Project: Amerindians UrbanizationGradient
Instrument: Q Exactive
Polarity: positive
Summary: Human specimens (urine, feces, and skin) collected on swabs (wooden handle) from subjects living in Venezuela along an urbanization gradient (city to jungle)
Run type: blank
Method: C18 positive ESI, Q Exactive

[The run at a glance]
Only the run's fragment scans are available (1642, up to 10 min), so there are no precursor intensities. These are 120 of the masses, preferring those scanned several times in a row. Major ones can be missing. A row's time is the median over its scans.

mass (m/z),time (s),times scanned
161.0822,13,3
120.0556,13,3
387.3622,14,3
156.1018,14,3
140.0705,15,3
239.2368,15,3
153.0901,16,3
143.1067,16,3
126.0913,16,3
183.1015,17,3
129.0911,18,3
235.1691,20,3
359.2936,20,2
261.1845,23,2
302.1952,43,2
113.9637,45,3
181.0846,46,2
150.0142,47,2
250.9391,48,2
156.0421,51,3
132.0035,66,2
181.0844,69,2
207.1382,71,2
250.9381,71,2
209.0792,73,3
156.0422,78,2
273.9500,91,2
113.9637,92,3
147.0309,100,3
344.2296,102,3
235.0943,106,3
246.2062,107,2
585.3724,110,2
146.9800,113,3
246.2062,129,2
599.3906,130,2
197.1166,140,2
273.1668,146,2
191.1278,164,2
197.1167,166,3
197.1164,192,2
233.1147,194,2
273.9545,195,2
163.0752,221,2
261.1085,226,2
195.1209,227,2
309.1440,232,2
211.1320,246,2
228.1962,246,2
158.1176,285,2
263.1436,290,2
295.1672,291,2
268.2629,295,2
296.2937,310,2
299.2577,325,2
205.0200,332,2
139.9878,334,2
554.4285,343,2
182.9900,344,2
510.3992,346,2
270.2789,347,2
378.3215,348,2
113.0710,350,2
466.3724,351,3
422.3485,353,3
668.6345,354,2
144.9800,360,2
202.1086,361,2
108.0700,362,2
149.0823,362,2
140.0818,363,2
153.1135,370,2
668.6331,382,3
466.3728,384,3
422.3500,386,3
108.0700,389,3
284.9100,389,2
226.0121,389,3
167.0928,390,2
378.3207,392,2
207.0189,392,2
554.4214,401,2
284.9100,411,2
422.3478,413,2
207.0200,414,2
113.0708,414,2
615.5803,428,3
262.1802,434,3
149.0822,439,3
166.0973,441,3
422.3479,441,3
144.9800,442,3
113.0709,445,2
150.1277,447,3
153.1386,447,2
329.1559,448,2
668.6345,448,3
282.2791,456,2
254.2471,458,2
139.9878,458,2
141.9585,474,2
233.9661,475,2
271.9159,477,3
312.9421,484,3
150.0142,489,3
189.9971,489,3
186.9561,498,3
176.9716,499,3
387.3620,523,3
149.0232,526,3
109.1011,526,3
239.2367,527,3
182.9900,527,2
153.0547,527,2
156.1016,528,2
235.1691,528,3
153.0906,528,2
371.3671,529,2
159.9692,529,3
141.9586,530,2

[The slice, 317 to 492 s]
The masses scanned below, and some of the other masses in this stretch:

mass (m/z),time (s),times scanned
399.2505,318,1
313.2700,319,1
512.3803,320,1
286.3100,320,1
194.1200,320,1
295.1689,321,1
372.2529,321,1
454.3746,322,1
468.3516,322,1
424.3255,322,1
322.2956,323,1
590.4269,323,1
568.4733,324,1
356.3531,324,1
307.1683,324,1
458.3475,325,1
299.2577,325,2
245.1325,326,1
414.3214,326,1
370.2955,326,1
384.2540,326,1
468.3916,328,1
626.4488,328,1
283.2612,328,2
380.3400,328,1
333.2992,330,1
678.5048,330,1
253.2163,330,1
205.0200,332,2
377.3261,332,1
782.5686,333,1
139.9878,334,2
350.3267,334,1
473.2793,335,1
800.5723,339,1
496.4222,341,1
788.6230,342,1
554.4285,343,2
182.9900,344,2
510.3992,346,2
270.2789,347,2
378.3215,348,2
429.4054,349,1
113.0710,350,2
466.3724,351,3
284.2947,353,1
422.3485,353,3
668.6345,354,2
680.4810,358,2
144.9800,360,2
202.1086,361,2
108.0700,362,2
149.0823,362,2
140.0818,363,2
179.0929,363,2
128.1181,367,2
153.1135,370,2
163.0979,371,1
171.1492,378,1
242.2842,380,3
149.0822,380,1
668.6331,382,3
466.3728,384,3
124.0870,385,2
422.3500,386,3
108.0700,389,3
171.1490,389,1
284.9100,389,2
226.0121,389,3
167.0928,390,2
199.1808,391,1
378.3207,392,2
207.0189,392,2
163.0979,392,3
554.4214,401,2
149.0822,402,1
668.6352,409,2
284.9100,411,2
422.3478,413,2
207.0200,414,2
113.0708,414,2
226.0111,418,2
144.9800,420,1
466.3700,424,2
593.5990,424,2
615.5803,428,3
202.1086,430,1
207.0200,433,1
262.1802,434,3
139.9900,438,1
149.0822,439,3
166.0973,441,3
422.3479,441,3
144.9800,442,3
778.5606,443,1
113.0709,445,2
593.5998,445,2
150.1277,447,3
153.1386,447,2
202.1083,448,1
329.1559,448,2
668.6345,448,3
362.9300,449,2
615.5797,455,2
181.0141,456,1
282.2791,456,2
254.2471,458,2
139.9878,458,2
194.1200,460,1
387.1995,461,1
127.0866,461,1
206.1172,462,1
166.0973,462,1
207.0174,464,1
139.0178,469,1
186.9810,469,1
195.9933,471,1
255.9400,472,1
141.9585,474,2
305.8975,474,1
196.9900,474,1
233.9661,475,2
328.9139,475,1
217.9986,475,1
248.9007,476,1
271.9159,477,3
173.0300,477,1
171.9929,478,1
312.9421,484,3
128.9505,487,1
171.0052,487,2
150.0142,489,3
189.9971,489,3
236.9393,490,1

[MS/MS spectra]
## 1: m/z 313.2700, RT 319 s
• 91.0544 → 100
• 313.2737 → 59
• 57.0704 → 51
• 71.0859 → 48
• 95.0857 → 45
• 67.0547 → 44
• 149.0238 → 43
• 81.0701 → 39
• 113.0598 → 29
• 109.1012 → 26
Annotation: Fragments with one fitting formula: 113.0598 C6H9O2+, 109.1012 C8H13+, 95.0857 C7H11+, 91.0544 C7H7+, 81.0701 C6H9+, 71.0859 C5H11+, 67.0547 C5H7+, 57.0704 C4H9+.

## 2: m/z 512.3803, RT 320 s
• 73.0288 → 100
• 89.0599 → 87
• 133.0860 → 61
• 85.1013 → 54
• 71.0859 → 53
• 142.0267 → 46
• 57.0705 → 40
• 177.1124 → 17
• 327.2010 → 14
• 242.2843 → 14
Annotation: C25H54NO9+; most likely C25H50O9 as [M+NH4]+. No structure assigned. Estimated probability 0.89. Likely class: Carboxylic acids and derivatives.
Peak formulas, by exact mass: m/z 327.2010 C14H31O8+; m/z 242.2843 C16H36N+; m/z 177.1124 C8H17O4+; m/z 142.0267 C6H6O4+•; m/z 133.0860 C6H13O3+; m/z 89.0599 C4H9O2+; m/z 85.1013 C6H13+; m/z 73.0288 C3H5O2+; m/z 71.0859 C5H11+; m/z 57.0705 C4H9+
Ranked candidates for C25H50O9 [M+NH4]+: CCCCCCCCCCOCCOCCOCCOCCOCCOCCOCCOC=O (in silico), p=0.16; none of these, p=0.84

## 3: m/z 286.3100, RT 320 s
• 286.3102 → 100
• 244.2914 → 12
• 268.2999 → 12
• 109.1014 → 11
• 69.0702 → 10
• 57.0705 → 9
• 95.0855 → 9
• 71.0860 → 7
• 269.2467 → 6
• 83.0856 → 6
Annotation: Ion formula C18H40NO+; adduct and structure open. This scan alone may not settle the call. Estimated probability 0.96.
Peak formulas, by exact mass: m/z 286.3102 precursor; m/z 268.2999 C18H38N+ (loss of H2O); m/z 109.1014 C8H13+; m/z 95.0855 C7H11+; m/z 83.0856 C6H11+; m/z 71.0860 C5H11+; m/z 69.0702 C5H9+; m/z 57.0705 C4H9+

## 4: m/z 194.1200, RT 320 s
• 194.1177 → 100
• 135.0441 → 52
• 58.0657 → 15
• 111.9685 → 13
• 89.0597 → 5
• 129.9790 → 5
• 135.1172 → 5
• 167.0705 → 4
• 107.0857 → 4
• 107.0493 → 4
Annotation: C11H16NO2+; most likely C11H15NO2 as [M+H]+. No structure assigned. Estimated probability 0.82.
Peak formulas, by exact mass: m/z 194.1177 precursor; m/z 135.1172 C10H15+ (loss of CHNO2); m/z 135.0441 C8H7O2+ (loss of C3H9N); m/z 107.0857 C8H11+ (loss of C3H5NO2); m/z 107.0493 C7H7O+ (loss of C4H9NO); m/z 58.0657 C3H8N+
Ranked candidates for C11H15NO2 [M+H]+: Butyl 4-aminobenzoate, CCCCOC(=O)c1ccc(N)cc1, p=0.27; pentyl pyridine-4-carboxylate, CCCCCOC(=O)c1ccncc1, p=0.04; none of these, p=0.69

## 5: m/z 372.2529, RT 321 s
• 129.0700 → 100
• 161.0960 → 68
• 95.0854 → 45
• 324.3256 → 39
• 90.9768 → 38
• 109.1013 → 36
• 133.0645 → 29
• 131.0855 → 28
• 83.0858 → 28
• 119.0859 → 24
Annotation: C23H34NO3+; most likely C23H30O3 as [M+NH4]+. No structure assigned. Estimated probability 0.79.
Peak formulas, by exact mass: m/z 161.0960 C11H13O+; m/z 133.0645 C9H9O+; m/z 131.0855 C10H11+; m/z 129.0700 C10H9+; m/z 119.0859 C9H11+; m/z 109.1013 C8H13+; m/z 95.0854 C7H11+; m/z 83.0858 C6H11+

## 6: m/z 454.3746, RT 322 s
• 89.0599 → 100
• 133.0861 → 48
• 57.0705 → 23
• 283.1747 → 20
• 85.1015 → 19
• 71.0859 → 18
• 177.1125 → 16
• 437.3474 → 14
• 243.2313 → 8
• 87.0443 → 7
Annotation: [M+NH4]+ of C23H48O7; a weak lead is CCCCCCCCCCCOCCOCCOCCOCCOCCOCCO or something close to it. Estimated probability 0.67. Likely class: Organooxygen compounds.
Peak formulas, by exact mass: m/z 437.3474 C23H49O7+ (loss of NH3); m/z 283.1747 C12H27O7+; m/z 243.2313 C15H31O2+; m/z 177.1125 C8H17O4+; m/z 133.0861 C6H13O3+; m/z 89.0599 C4H9O2+; m/z 87.0443 C4H7O2+; m/z 85.1015 C6H13+; m/z 71.0859 C5H11+; m/z 57.0705 C4H9+

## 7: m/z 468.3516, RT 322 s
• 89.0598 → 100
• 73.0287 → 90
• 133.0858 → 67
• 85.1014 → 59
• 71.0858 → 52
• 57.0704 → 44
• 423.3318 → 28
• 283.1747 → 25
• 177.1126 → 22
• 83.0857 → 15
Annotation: C23H50NO8+; most likely C23H46O8 as [M+NH4]+. No structure assigned. Estimated probability 0.82.
Peak formulas, by exact mass: m/z 423.3318 C22H47O7+ (loss of CH3NO); m/z 283.1747 C12H27O7+; m/z 177.1126 C8H17O4+; m/z 133.0858 C6H13O3+; m/z 89.0598 C4H9O2+; m/z 85.1014 C6H13+; m/z 83.0857 C6H11+; m/z 73.0287 C3H5O2+; m/z 71.0858 C5H11+; m/z 57.0704 C4H9+
Ranked candidates for C23H46O8 [M+NH4]+: CCCCCCCCCCOCCOCCOCCOCCOCCOCCOC=O (in silico), p=0.19; none of these, p=0.81

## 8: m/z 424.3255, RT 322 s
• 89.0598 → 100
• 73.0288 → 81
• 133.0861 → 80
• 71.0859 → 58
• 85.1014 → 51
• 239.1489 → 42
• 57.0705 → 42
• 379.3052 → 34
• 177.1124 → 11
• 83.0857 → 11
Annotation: C21H46NO7+; most likely C21H42O7 as [M+NH4]+. No structure assigned. This scan alone may not settle the call. Estimated probability 0.71.
Peak formulas, by exact mass: m/z 379.3052 C20H43O6+ (loss of CH3NO); m/z 239.1489 C10H23O6+; m/z 177.1124 C8H17O4+; m/z 133.0861 C6H13O3+; m/z 89.0598 C4H9O2+; m/z 85.1014 C6H13+; m/z 83.0857 C6H11+; m/z 73.0288 C3H5O2+; m/z 71.0859 C5H11+; m/z 57.0705 C4H9+
Ranked candidates for C21H42O7 [M+NH4]+: CCCCCCCCCCOCCOCCOCCOCCOCCOC=O (in silico), p=0.10; none of these, p=0.90

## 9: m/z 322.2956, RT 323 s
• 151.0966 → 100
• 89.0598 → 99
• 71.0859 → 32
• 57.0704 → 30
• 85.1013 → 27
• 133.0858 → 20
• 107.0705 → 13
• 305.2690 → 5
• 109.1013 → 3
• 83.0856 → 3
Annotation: [M+NH4]+ of C17H36O4; probably 2-[2-(2-undecoxyethoxy)ethoxy]ethanol, CCCCCCCCCCCOCCOCCOCCO or a near isomer. Estimated probability 0.72. Likely class: Organooxygen compounds.
Peak formulas, by exact mass: m/z 305.2690 C17H37O4+ (loss of NH3); m/z 151.0966 C6H15O4+; m/z 107.0705 C4H11O3+; m/z 85.1013 C6H13+; m/z 71.0859 C5H11+; m/z 57.0704 C4H9+

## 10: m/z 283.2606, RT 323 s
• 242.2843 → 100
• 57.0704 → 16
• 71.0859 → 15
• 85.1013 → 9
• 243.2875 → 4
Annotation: Fragments with one fitting formula: 71.0859 C5H11+, 57.0704 C4H9+.

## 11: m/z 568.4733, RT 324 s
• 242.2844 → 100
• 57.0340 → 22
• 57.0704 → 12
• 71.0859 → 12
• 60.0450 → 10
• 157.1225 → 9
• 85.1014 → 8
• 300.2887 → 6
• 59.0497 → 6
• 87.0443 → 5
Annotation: Formula candidates: C37H62NO3+ 0.79. Top candidate: [M+H]+ of C37H61NO3. If C37H62NO3+: fragments: 300.2887 C18H38NO2+, 242.2844 C16H36N+, 157.1225 C9H17O2+, 87.0443 C4H7O2+, 85.1014 C6H13+, 71.0859 C5H11+, 60.0450 C2H6NO+, 59.0497 C3H7O+, 57.0704 C4H9+, 57.0340 C3H5O+.

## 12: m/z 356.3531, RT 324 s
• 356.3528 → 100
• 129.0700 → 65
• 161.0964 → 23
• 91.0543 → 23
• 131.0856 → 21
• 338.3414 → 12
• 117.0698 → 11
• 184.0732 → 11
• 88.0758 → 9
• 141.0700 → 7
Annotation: Ion formula probably C22H46NO2+. This scan alone may not settle the call.

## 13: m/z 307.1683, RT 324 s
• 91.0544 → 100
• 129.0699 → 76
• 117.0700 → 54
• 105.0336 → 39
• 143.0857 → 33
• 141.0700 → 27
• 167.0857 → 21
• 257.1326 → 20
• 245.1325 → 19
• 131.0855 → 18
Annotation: C21H23O2+; most likely C21H22O2 as [M+H]+. No structure assigned. Estimated probability 0.75.
Peak formulas, by exact mass: m/z 257.1326 C20H17+; m/z 245.1325 C19H17+ (loss of C2H6O2); m/z 167.0857 C13H11+; m/z 143.0857 C11H11+; m/z 141.0700 C11H9+; m/z 131.0855 C10H11+; m/z 129.0699 C10H9+; m/z 117.0700 C9H9+; m/z 105.0336 C7H5O+; m/z 91.0544 C7H7+

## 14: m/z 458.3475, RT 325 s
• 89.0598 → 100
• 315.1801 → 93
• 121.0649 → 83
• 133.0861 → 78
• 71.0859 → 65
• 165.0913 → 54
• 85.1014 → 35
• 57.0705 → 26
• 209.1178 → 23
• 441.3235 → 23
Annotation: C25H48NO6+; most likely C25H44O6 as [M+NH4]+. No structure assigned. Estimated probability 0.98. Likely class: Benzene and substituted derivatives.
Peak formulas, by exact mass: m/z 441.3235 C25H45O6+ (loss of NH3); m/z 315.1801 C16H27O6+; m/z 209.1178 C12H17O3+; m/z 165.0913 C10H13O2+; m/z 121.0649 C8H9O+; m/z 85.1014 C6H13+; m/z 71.0859 C5H11+; m/z 57.0705 C4H9+
Ranked candidates for C25H44O6 [M+NH4]+: CCCCCCC(C)(C)c1ccc(OCCOCCOCCOCCOCCO)cc1, p=0.28; CCCCCCCCCc1ccc(OCCOCCOCCOCCOCCO)cc1, p=0.14; none of these, p=0.58

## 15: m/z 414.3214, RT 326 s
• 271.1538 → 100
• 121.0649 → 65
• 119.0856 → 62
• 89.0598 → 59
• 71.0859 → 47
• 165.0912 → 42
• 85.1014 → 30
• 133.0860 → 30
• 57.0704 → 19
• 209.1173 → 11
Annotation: [M+NH4]+ of C23H40O5; a weak lead is nonoxynol 4, CCCCCCCCCc1ccc(OCCOCCOCCOCCO)cc1 or something close to it. Estimated probability 0.51.
Peak formulas, by exact mass: m/z 271.1538 C14H23O5+; m/z 209.1173 C12H17O3+; m/z 165.0912 C10H13O2+; m/z 121.0649 C8H9O+; m/z 119.0856 C9H11+; m/z 85.1014 C6H13+; m/z 71.0859 C5H11+; m/z 57.0704 C4H9+

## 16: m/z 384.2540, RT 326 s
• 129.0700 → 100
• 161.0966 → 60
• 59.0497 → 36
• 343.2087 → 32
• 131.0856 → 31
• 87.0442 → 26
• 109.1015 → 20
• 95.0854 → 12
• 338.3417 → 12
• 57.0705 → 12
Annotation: C24H34NO3+; most likely C24H30O3 as [M+NH4]+. No structure assigned. Estimated probability 0.86.
Peak formulas, by exact mass: m/z 161.0966 C11H13O+; m/z 131.0856 C10H11+; m/z 129.0700 C10H9+; m/z 109.1015 C8H13+; m/z 95.0854 C7H11+; m/z 87.0442 C4H7O2+; m/z 59.0497 C3H7O+; m/z 57.0705 C4H9+

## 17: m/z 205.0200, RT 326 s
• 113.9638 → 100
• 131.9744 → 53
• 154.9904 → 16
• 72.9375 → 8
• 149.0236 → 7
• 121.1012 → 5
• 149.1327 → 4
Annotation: Reads as inorganic or metal-containing ion. Estimated probability 0.80.

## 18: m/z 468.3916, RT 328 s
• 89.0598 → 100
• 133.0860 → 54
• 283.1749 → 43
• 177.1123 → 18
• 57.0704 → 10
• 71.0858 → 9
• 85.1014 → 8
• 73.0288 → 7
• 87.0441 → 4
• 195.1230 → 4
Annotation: C24H54NO7+; most likely C24H50O7 as [M+NH4]+. No structure assigned. Estimated probability 0.76. Likely class: Organooxygen compounds.
Peak formulas, by exact mass: m/z 283.1749 C12H27O7+; m/z 85.1014 C6H13+; m/z 73.0288 C3H5O2+; m/z 71.0858 C5H11+; m/z 57.0704 C4H9+
Ranked candidates for C24H50O7 [M+NH4]+: Hexaethylene glycol monododecyl ether, CCCCCCCCCCCCOCCOCCOCCOCCOCCOCCO, p=0.14; CCCCCCCCCCC(C)OCCOCCOCCOCCOCCOCCO (in silico), p=0.10; CC(C)CC(C)CC(CC(C)C)OCCOCCOCCOCCOCCOCCO, p=0.05; none of these, p=0.71

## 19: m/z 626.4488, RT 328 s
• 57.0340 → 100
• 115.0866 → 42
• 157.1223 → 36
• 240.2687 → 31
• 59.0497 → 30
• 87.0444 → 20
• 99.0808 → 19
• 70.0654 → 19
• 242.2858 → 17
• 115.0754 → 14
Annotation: Ion formula C31H64NO11+; adduct and structure open. Estimated probability 0.95.
Peak formulas, by exact mass: m/z 240.2687 C16H34N+; m/z 157.1223 C9H17O2+; m/z 115.0754 C6H11O2+; m/z 99.0808 C6H11O+; m/z 87.0444 C4H7O2+; m/z 59.0497 C3H7O+; m/z 57.0340 C3H5O+

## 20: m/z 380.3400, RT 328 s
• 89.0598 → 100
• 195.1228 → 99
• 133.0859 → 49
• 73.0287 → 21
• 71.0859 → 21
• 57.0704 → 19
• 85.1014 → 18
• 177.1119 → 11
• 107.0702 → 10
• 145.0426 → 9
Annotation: Fragments with one fitting formula: 107.0702 C4H11O3+, 89.0598 C4H9O2+, 85.1014 C6H13+, 73.0287 C3H5O2+, 71.0859 C5H11+, 57.0704 C4H9+.

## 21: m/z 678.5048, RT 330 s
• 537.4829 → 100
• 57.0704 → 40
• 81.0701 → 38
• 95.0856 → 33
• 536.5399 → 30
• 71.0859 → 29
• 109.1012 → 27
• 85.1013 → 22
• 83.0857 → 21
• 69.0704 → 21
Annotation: Ion formula C36H73NO8P+; adduct and structure open. Estimated probability 1.00. Likely class: Glycerophospholipids.
Peak formulas, by exact mass: m/z 536.5399 C35H70NO2+; m/z 109.1012 C8H13+; m/z 95.0856 C7H11+; m/z 85.1013 C6H13+; m/z 83.0857 C6H11+; m/z 81.0701 C6H9+; m/z 71.0859 C5H11+; m/z 69.0704 C5H9+; m/z 57.0704 C4H9+

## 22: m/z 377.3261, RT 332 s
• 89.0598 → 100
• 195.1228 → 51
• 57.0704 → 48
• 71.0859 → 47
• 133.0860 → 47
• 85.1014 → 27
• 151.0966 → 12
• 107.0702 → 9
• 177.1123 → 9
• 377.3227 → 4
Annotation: Ion formula C21H45O5+; adduct and structure open. Estimated probability 1.00. Likely class: Organooxygen compounds.
Peak formulas, by exact mass: m/z 377.3227 precursor; m/z 195.1228 C8H19O5+; m/z 151.0966 C6H15O4+; m/z 107.0702 C4H11O3+; m/z 85.1014 C6H13+; m/z 71.0859 C5H11+; m/z 57.0704 C4H9+

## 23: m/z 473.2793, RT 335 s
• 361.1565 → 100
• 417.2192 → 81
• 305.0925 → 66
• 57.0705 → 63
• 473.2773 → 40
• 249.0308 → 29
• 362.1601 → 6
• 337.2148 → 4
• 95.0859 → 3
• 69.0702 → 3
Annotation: C28H42O4P+; most likely C28H41O4P as [M+H]+. No structure assigned. Estimated probability 0.78. Likely class: Organic phosphoric acids and derivatives.
Peak formulas, by exact mass: m/z 473.2773 precursor; m/z 417.2192 C24H34O4P+ (loss of C4H8); m/z 361.1565 C20H26O4P+; m/z 305.0925 C16H18O4P+; m/z 249.0308 C12H10O4P+; m/z 57.0705 C4H9+
Ranked candidates for C28H41O4P [M+H]+: CC(C)(C)c1cc2c(c(C(C)(C)C)c1)OP(=O)(O)Oc1c-2cc(C(C)(C)C)cc1C(C)(C)C, p=0.49; none of these, p=0.51

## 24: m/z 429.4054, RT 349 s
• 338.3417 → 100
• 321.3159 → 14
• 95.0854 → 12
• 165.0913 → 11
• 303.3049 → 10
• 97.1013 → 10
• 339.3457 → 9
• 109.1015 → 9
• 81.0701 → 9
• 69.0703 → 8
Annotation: Ion formula C25H53N2O3+; adduct and structure open. Estimated probability 0.97.
Peak formulas, by exact mass: m/z 338.3417 C22H44NO+ (loss of C3H9NO2); m/z 321.3159 C22H41O+; m/z 303.3049 C22H39+; m/z 165.0913 C10H13O2+; m/z 109.1015 C8H13+; m/z 97.1013 C7H13+; m/z 95.0854 C7H11+; m/z 81.0701 C6H9+; m/z 69.0703 C5H9+

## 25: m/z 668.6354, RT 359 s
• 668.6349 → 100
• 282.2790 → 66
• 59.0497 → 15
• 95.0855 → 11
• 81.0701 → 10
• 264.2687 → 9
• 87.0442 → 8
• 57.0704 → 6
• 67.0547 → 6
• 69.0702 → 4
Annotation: Precursor ion composition C45H82NO2+; no structure assigned.
Peak formulas, by exact mass: m/z 668.6349 precursor; m/z 282.2790 C18H36NO+; m/z 264.2687 C18H34N+; m/z 95.0855 C7H11+; m/z 87.0442 C4H7O2+; m/z 81.0701 C6H9+; m/z 69.0702 C5H9+; m/z 67.0547 C5H7+; m/z 59.0497 C3H7O+; m/z 57.0704 C4H9+

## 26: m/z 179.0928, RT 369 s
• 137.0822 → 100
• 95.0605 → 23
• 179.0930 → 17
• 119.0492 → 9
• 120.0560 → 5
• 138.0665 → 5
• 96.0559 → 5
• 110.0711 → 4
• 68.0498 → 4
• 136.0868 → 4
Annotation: Ion formula C8H11N4O+; adduct and structure open. Estimated probability 0.99.
Peak formulas, by exact mass: m/z 179.0930 precursor; m/z 138.0665 C6H8N3O+ (loss of C2H3N); m/z 137.0822 C6H9N4+ (loss of C2H2O); m/z 120.0560 C6H6N3+ (loss of C2H5NO); m/z 110.0711 C5H8N3+ (loss of C3H3NO); m/z 96.0559 C4H6N3+ (loss of C4H5NO); m/z 95.0605 C5H7N2+ (loss of C3H4N2O); m/z 68.0498 C4H6N+

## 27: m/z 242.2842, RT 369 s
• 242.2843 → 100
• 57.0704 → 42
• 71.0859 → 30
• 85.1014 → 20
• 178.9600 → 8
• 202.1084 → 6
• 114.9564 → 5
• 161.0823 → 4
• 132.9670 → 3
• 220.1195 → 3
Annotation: Ion formula C16H36N+; adduct and structure open. Estimated probability 1.00. Likely class: Organonitrogen compounds.
Peak formulas, by exact mass: m/z 242.2843 precursor; m/z 85.1014 C6H13+; m/z 71.0859 C5H11+; m/z 57.0704 C4H9+

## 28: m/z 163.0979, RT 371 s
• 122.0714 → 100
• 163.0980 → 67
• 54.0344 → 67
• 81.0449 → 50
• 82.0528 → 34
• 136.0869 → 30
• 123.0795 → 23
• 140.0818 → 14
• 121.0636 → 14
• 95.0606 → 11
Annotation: Ion formula C8H11N4+; adduct and structure open. Estimated probability 1.00.
Peak formulas, by exact mass: m/z 163.0980 precursor; m/z 136.0869 C7H10N3+ (loss of HCN); m/z 123.0795 C6H9N3+•; m/z 122.0714 C6H8N3+ (loss of C2H3N); m/z 121.0636 C6H7N3+•; m/z 95.0606 C5H7N2+ (loss of C3H4N2); m/z 81.0449 C4H5N2+ (loss of C4H6N2); m/z 54.0344 C3H4N+

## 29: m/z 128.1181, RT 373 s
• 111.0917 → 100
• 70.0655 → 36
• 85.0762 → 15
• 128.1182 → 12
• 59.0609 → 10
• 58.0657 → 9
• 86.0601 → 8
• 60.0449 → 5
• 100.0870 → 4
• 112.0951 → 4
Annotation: Ion formula C6H14N3+; adduct and structure open. Estimated probability 1.00.
Peak formulas, by exact mass: m/z 128.1182 precursor; m/z 111.0917 C6H11N2+ (loss of NH3); m/z 100.0870 C4H10N3+ (loss of C2H4); m/z 85.0762 C4H9N2+ (loss of C2H5N); m/z 70.0655 C4H8N+ (loss of C2H6N2); m/z 59.0609 C2H7N2+ (loss of C4H7N); m/z 58.0657 C3H8N+ (loss of C3H6N2)
Ranked candidates for C6H13N3 [M+H]+: 2-(2-methyl-4,5-dihydroimidazol-1-yl)ethanamine, CC1=NCCN1CCN, p=0.10; none of these, p=0.90

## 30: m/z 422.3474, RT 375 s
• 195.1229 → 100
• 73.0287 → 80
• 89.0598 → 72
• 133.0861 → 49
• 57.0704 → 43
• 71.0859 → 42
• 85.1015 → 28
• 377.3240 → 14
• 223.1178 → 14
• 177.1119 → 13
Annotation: C22H48NO6+; most likely C22H44O6 as [M+NH4]+. No structure assigned. Estimated probability 0.94. Likely class: Carboxylic acids and derivatives.
Peak formulas, by exact mass: m/z 223.1178 C9H19O6+; m/z 195.1229 C8H19O5+; m/z 85.1015 C6H13+; m/z 73.0287 C3H5O2+; m/z 71.0859 C5H11+; m/z 57.0704 C4H9+
Ranked candidates for C22H44O6 [M+NH4]+: CCCCCCCCCCCCCOCCOCCOCCOCCOC=O (in silico), p=0.20; none of these, p=0.80

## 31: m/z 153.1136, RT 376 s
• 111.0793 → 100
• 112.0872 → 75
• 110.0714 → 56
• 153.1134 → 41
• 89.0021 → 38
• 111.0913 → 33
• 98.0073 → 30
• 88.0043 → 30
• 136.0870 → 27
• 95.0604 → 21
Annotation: Ion formula C7H13N4+; adduct and structure open. Estimated probability 1.00.
Peak formulas, by exact mass: m/z 153.1134 precursor; m/z 136.0870 C7H10N3+ (loss of NH3); m/z 112.0872 C5H10N3+ (loss of C2H3N); m/z 111.0913 C6H11N2+ (loss of CH2N2); m/z 110.0714 C5H8N3+ (loss of C2H5N); m/z 95.0604 C5H7N2+ (loss of C2H6N2)

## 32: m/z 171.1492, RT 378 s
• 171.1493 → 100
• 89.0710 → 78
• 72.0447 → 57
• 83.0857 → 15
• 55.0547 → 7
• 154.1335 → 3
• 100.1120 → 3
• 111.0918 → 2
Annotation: C9H19N2O+; most likely C9H18N2O as [M+H]+. No structure assigned. Estimated probability 0.90.
Peak formulas, by exact mass: m/z 171.1493 precursor; m/z 89.0710 C3H9N2O+ (loss of C6H10); m/z 83.0857 C6H11+ (loss of C3H8N2O); m/z 72.0447 C3H6NO+ (loss of C6H13N); m/z 55.0547 C4H7+
Ranked candidates for C9H18N2O [M+H]+: 3-Cyclohexyl-1,1-dimethylurea, CN(C)C(=O)NC1CCCCC1, p=0.28; none of these, p=0.72

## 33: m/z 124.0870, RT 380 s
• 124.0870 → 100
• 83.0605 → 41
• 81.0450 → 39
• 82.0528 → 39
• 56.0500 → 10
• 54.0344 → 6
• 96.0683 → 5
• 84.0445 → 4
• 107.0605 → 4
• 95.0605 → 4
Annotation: Ion formula C6H10N3+; adduct and structure open. Estimated probability 1.00.
Peak formulas, by exact mass: m/z 124.0870 precursor; m/z 107.0605 C6H7N2+ (loss of NH3); m/z 95.0605 C5H7N2+ (loss of CH3N); m/z 83.0605 C4H7N2+ (loss of C2H3N); m/z 81.0450 C4H5N2+ (loss of C2H5N); m/z 56.0500 C3H6N+ (loss of C3H4N2); m/z 54.0344 C3H4N+ (loss of C3H6N2)

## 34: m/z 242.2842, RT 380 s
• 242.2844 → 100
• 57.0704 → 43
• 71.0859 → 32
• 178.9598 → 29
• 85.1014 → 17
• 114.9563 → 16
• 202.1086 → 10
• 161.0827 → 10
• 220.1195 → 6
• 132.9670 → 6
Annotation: Ion formula C16H36N+; adduct and structure open. Estimated probability 1.00. Likely class: Organonitrogen compounds.
Peak formulas, by exact mass: m/z 242.2844 precursor; m/z 85.1014 C6H13+; m/z 71.0859 C5H11+; m/z 57.0704 C4H9+

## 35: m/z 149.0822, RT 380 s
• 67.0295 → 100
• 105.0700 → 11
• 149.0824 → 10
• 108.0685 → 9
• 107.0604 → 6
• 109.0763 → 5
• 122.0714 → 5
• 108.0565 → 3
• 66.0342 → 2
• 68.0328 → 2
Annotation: Ion formula C7H9N4+; adduct and structure open. Estimated probability 1.00.
Peak formulas, by exact mass: m/z 149.0824 precursor; m/z 122.0714 C6H8N3+ (loss of HCN); m/z 109.0763 C6H9N2+ (loss of CN2); m/z 107.0604 C6H7N2+ (loss of CH2N2); m/z 67.0295 C3H3N2+ (loss of C4H6N2)

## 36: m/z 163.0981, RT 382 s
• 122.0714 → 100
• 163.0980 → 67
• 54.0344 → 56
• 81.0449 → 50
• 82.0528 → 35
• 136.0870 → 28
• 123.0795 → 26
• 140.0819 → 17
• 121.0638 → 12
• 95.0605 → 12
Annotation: Ion formula C8H11N4+; adduct and structure open. Estimated probability 1.00.
Peak formulas, by exact mass: m/z 163.0980 precursor; m/z 136.0870 C7H10N3+ (loss of HCN); m/z 123.0795 C6H9N3+•; m/z 122.0714 C6H8N3+ (loss of C2H3N); m/z 121.0638 C6H7N3+•; m/z 95.0605 C5H7N2+ (loss of C3H4N2); m/z 81.0449 C4H5N2+ (loss of C4H6N2); m/z 54.0344 C3H4N+

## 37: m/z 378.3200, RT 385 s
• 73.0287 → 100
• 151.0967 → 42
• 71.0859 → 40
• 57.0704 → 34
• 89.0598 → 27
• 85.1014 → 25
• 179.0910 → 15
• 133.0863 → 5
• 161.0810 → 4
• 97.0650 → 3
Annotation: C20H44NO5+; most likely C20H40O5 as [M+NH4]+. No structure assigned. Estimated probability 0.97.
Peak formulas, by exact mass: m/z 179.0910 C7H15O5+; m/z 161.0810 C7H13O4+; m/z 151.0967 C6H15O4+; m/z 85.1014 C6H13+; m/z 73.0287 C3H5O2+; m/z 71.0859 C5H11+; m/z 57.0704 C4H9+
Ranked candidates for C20H40O5 [M+NH4]+: CCCCCCCCCCCCCOCCOCCOCCOC=O (in silico), p=0.17; none of these, p=0.83

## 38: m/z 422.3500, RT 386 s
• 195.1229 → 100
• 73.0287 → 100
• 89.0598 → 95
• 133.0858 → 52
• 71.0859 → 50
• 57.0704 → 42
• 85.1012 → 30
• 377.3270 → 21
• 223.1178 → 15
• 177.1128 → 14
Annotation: C22H48NO6+; most likely C22H44O6 as [M+NH4]+. No structure assigned. Estimated probability 0.94. Likely class: Carboxylic acids and derivatives.
Peak formulas, by exact mass: m/z 377.3270 C21H45O5+ (loss of CH3NO); m/z 223.1178 C9H19O6+; m/z 195.1229 C8H19O5+; m/z 85.1012 C6H13+; m/z 73.0287 C3H5O2+; m/z 71.0859 C5H11+; m/z 57.0704 C4H9+
Ranked candidates for C22H44O6 [M+NH4]+: CCCCCCCCCCCCCOCCOCCOCCOCCOC=O (in silico), p=0.20; none of these, p=0.80

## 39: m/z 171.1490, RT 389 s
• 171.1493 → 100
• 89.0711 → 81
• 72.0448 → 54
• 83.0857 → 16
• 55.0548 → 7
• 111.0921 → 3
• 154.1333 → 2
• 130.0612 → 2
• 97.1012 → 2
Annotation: C9H19N2O+; most likely C9H18N2O as [M+H]+. No structure assigned. Estimated probability 0.91.
Peak formulas, by exact mass: m/z 171.1493 precursor; m/z 89.0711 C3H9N2O+ (loss of C6H10); m/z 83.0857 C6H11+ (loss of C3H8N2O); m/z 72.0448 C3H6NO+ (loss of C6H13N); m/z 55.0548 C4H7+
Ranked candidates for C9H18N2O [M+H]+: 3-Cyclohexyl-1,1-dimethylurea, CN(C)C(=O)NC1CCCCC1, p=0.28; none of these, p=0.72

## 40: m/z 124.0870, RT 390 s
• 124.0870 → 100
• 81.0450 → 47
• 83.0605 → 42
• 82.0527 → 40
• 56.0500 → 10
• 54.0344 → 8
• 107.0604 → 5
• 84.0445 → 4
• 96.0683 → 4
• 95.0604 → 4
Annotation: Ion formula C6H10N3+; adduct and structure open. Estimated probability 1.00.
Peak formulas, by exact mass: m/z 124.0870 precursor; m/z 107.0604 C6H7N2+ (loss of NH3); m/z 95.0604 C5H7N2+ (loss of CH3N); m/z 83.0605 C4H7N2+ (loss of C2H3N); m/z 81.0450 C4H5N2+ (loss of C2H5N); m/z 56.0500 C3H6N+ (loss of C3H4N2); m/z 54.0344 C3H4N+ (loss of C3H6N2)

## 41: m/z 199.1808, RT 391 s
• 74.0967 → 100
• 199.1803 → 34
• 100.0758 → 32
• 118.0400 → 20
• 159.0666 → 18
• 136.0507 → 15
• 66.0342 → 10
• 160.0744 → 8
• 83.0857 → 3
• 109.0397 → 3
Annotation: C11H23N2O+; most likely C11H22N2O as [M+H]+. No structure assigned. Estimated probability 0.97.
Peak formulas, by exact mass: m/z 199.1803 precursor; m/z 100.0758 C5H10NO+ (loss of C6H13N); m/z 74.0967 C4H12N+; m/z 66.0342 C4H4N+
Ranked candidates for C11H22N2O [M+H]+: 3-cyclohexyl-1,1-diethylurea, CCN(CC)C(=O)NC1CCCCC1, p=0.42; 3-(cyclopentylmethyl)-1,1-diethylurea, CCN(CC)C(=O)NCC1CCCC1, p=0.05; none of these, p=0.53

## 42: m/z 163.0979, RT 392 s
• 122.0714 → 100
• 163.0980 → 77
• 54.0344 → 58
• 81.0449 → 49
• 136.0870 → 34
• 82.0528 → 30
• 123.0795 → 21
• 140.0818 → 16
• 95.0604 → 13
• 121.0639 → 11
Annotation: Ion formula C8H11N4+; adduct and structure open. Estimated probability 1.00.
Peak formulas, by exact mass: m/z 163.0980 precursor; m/z 136.0870 C7H10N3+ (loss of HCN); m/z 123.0795 C6H9N3+•; m/z 122.0714 C6H8N3+ (loss of C2H3N); m/z 121.0639 C6H7N3+•; m/z 95.0604 C5H7N2+ (loss of C3H4N2); m/z 81.0449 C4H5N2+ (loss of C4H6N2); m/z 54.0344 C3H4N+

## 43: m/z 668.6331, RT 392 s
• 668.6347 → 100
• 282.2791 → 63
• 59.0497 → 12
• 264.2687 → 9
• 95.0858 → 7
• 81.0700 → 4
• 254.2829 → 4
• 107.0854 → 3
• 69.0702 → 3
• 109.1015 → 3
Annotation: Precursor ion composition C45H82NO2+; no structure assigned.
Peak formulas, by exact mass: m/z 668.6347 precursor; m/z 282.2791 C18H36NO+; m/z 264.2687 C18H34N+; m/z 109.1015 C8H13+; m/z 107.0854 C8H11+; m/z 95.0858 C7H11+; m/z 81.0700 C6H9+; m/z 69.0702 C5H9+; m/z 59.0497 C3H7O+

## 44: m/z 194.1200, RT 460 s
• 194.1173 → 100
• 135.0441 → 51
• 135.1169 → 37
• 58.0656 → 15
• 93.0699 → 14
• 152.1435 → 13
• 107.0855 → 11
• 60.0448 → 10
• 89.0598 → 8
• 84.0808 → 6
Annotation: Ion formula probably C11H16NO2+. Estimated probability 0.80.
Peak formulas, by exact mass: m/z 194.1173 precursor; m/z 135.1169 C10H15+ (loss of CHNO2); m/z 135.0441 C8H7O2+ (loss of C3H9N); m/z 107.0855 C8H11+ (loss of C3H5NO2); m/z 93.0699 C7H9+; m/z 84.0808 C5H10N+; m/z 60.0448 C2H6NO+; m/z 58.0656 C3H8N+

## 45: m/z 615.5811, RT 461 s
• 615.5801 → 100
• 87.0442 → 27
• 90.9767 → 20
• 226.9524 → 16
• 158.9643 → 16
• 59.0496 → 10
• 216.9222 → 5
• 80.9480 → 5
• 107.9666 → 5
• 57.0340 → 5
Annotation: Reads as inorganic or metal-containing ion. Estimated probability 0.80.

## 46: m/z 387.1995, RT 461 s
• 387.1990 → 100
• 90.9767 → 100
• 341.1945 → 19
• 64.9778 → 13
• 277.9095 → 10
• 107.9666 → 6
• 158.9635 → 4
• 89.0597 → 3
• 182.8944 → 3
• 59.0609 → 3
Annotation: Ion formula probably C17H32NaO8+. This ion alone may not settle the call. Some main peaks are unassigned, so the spectrum may be mixed.

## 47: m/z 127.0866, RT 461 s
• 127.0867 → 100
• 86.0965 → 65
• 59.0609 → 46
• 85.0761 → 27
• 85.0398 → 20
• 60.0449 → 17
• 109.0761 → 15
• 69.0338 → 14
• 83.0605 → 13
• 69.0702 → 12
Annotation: Ion formula C6H11N2O+; adduct and structure open. Estimated probability 1.00.
Peak formulas, by exact mass: m/z 127.0867 precursor; m/z 109.0761 C6H9N2+ (loss of H2O); m/z 85.0761 C4H9N2+ (loss of C2H2O); m/z 85.0398 C3H5N2O+ (loss of C3H6); m/z 83.0605 C4H7N2+ (loss of C2H4O); m/z 69.0702 C5H9+ (loss of CH2N2O); m/z 69.0338 C4H5O+ (loss of C2H6N2); m/z 60.0449 C2H6NO+ (loss of C4H5N); m/z 59.0609 C2H7N2+ (loss of C4H4O)

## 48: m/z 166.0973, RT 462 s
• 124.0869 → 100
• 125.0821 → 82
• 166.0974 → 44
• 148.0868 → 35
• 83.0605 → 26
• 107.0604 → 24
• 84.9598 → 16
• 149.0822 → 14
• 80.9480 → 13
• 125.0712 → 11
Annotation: C8H12N3O+; most likely C8H11N3O as [M+H]+. No structure assigned. Estimated probability 0.96.
Peak formulas, by exact mass: m/z 166.0974 precursor; m/z 148.0868 C8H10N3+ (loss of H2O); m/z 125.0712 C6H9N2O+ (loss of C2H3N); m/z 124.0869 C6H10N3+ (loss of C2H2O); m/z 107.0604 C6H7N2+ (loss of C2H5NO); m/z 83.0605 C4H7N2+ (loss of C4H5NO)

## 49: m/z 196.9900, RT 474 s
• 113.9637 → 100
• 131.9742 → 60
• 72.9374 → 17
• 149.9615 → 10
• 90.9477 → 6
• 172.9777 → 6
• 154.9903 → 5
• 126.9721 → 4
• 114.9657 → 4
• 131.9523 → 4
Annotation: Reads as inorganic or metal-containing ion. Estimated probability 0.80.

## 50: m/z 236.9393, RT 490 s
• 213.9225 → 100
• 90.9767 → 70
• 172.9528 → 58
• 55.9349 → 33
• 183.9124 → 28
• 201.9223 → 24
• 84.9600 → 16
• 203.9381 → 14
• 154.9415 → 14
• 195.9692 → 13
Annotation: Reads as inorganic or metal-containing ion. Estimated probability 0.80.

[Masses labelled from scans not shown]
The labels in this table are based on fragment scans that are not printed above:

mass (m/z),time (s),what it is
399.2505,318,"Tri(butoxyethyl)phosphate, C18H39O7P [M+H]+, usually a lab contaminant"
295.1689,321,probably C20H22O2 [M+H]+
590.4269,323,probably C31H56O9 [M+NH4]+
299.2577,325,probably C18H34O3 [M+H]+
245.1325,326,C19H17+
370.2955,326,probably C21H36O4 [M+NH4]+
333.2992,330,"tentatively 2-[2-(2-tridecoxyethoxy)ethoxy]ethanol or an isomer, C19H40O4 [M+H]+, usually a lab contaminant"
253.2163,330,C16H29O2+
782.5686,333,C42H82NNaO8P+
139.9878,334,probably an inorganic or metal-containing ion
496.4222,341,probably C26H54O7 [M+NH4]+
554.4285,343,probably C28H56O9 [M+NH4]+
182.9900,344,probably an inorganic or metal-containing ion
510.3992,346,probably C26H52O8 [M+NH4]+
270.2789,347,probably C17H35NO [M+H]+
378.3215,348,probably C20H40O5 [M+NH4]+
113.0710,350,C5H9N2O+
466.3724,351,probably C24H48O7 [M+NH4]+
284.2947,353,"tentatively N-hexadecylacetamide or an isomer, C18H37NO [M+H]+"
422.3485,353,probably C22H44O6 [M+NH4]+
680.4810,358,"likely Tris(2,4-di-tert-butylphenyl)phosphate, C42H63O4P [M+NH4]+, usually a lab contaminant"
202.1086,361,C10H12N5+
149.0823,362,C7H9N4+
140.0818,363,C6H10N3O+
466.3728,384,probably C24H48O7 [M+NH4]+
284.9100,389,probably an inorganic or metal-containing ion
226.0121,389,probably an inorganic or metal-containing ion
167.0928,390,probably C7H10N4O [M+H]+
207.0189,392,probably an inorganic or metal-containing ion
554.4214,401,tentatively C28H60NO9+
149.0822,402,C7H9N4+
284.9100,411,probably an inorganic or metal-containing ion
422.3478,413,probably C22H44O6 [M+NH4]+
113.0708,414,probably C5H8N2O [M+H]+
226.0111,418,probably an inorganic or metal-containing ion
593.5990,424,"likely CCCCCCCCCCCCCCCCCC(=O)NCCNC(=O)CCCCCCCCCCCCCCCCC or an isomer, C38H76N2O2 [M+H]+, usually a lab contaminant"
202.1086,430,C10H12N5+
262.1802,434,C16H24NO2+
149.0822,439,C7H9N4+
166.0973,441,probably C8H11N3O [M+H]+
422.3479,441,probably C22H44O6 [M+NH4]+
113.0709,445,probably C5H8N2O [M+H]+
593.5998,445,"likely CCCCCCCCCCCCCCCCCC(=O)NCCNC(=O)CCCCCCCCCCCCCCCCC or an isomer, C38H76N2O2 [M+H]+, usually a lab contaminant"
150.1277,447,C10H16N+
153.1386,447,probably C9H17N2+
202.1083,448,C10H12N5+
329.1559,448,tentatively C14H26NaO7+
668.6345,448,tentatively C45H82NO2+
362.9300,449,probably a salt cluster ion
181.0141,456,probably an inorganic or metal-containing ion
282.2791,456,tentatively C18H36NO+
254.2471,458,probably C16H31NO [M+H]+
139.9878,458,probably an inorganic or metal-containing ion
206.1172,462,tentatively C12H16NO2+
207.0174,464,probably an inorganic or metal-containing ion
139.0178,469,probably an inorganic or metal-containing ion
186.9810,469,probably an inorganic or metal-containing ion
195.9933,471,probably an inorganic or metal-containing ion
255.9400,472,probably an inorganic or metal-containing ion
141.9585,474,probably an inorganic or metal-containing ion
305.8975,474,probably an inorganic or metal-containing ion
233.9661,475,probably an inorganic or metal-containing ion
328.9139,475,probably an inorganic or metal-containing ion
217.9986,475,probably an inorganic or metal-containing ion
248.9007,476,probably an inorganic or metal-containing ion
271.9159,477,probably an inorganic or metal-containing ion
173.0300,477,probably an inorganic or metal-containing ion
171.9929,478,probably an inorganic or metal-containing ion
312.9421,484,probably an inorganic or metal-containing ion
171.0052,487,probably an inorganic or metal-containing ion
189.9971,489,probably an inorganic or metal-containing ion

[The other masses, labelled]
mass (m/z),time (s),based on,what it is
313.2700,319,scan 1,unlabelled
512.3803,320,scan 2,probably C25H50O9 [M+NH4]+
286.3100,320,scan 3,probably C18H40NO+
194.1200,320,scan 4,probably C11H15NO2 [M+H]+
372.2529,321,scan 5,probably C23H30O3 [M+NH4]+
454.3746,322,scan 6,"tentatively CCCCCCCCCCCOCCOCCOCCOCCOCCOCCO or an isomer, C23H48O7 [M+NH4]+, usually a lab contaminant"
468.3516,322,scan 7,probably C23H46O8 [M+NH4]+
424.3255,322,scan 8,probably C21H42O7 [M+NH4]+
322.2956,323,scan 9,"likely 2-[2-(2-undecoxyethoxy)ethoxy]ethanol or an isomer, C17H36O4 [M+NH4]+, usually a lab contaminant"
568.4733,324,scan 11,unlabelled
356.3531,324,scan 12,tentatively C22H46NO2+
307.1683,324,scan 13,probably C21H22O2 [M+H]+
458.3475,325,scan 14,probably C25H44O6 [M+NH4]+
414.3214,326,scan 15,"tentatively nonoxynol 4 or an isomer, C23H40O5 [M+NH4]+, usually a lab contaminant"
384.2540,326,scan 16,probably C24H30O3 [M+NH4]+
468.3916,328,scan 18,probably C24H50O7 [M+NH4]+
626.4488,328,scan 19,C31H64NO11+
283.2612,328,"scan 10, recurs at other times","unlabelled (perhaps background, or a peak's tail)"
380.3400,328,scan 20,unlabelled
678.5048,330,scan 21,C36H73NO8P+
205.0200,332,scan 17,probably an inorganic or metal-containing ion
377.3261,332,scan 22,C21H45O5+
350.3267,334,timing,"probably [M+NH4]+ of the molecule that gives 333.2992 (tentatively 2-[2-(2-tridecoxyethoxy)ethoxy]ethanol or an isomer), usually a lab contaminant"
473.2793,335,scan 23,probably C28H41O4P [M+H]+
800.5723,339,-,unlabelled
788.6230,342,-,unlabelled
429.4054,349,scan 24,C25H53N2O3+
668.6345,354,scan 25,C45H82NO2+
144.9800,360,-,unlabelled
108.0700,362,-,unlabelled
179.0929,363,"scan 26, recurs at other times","C8H11N4O+ (perhaps background, or a peak's tail)"
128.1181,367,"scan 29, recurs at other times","C6H14N3+ (perhaps background, or a peak's tail)"
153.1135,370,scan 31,C7H13N4+
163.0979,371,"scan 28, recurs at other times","C8H11N4+ (perhaps background, or a peak's tail)"
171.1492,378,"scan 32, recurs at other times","probably C9H18N2O [M+H]+ (perhaps background, or a peak's tail)"
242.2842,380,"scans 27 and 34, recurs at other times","C16H36N+ (perhaps background, or a peak's tail)"
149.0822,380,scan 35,C7H9N4+
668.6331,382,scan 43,C45H82NO2+
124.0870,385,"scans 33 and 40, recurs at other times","C6H10N3+ (perhaps background, or a peak's tail)"
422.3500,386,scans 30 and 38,probably C22H44O6 [M+NH4]+
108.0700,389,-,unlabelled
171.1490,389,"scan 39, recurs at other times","probably C9H18N2O [M+H]+ (perhaps background, or a peak's tail)"
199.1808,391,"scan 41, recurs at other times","probably C11H22N2O [M+H]+ (perhaps background, or a peak's tail)"
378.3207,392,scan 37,probably C20H40O5 [M+NH4]+
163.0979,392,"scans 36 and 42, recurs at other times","C8H11N4+ (perhaps background, or a peak's tail)"
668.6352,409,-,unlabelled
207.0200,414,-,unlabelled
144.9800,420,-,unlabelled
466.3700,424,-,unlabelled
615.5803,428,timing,"probably [M+Na]+ of the molecule that gives 593.5990 (C38H76N2O2), usually a lab contaminant"
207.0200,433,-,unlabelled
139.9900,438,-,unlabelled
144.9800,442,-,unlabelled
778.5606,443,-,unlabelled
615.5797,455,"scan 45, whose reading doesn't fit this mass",unlabelled
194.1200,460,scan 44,tentatively C11H16NO2+
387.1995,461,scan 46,tentatively C17H32NaO8+ (the spectrum may be mixed)
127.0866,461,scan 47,C6H11N2O+
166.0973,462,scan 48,probably C8H11N3O [M+H]+
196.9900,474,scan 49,probably an inorganic or metal-containing ion
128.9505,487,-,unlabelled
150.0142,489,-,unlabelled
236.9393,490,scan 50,probably an inorganic or metal-containing ion

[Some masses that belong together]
- At 330 s, 2 masses probably come from one molecule, tentatively 2-[2-(2-tridecoxyethoxy)ethoxy]ethanol or an isomer (C19H40O4), usually a lab contaminant: 333.2992 [M+H]+ and 350.3267 [M+NH4]+.
- At 424 s, 2 masses probably come from one molecule, likely CCCCCCCCCCCCCCCCCC(=O)NCCNC(=O)CCCCCCCCCCCCCCCCC or an isomer (C38H76N2O2), usually a lab contaminant: 593.5990 [M+H]+ and 615.5803 [M+Na]+.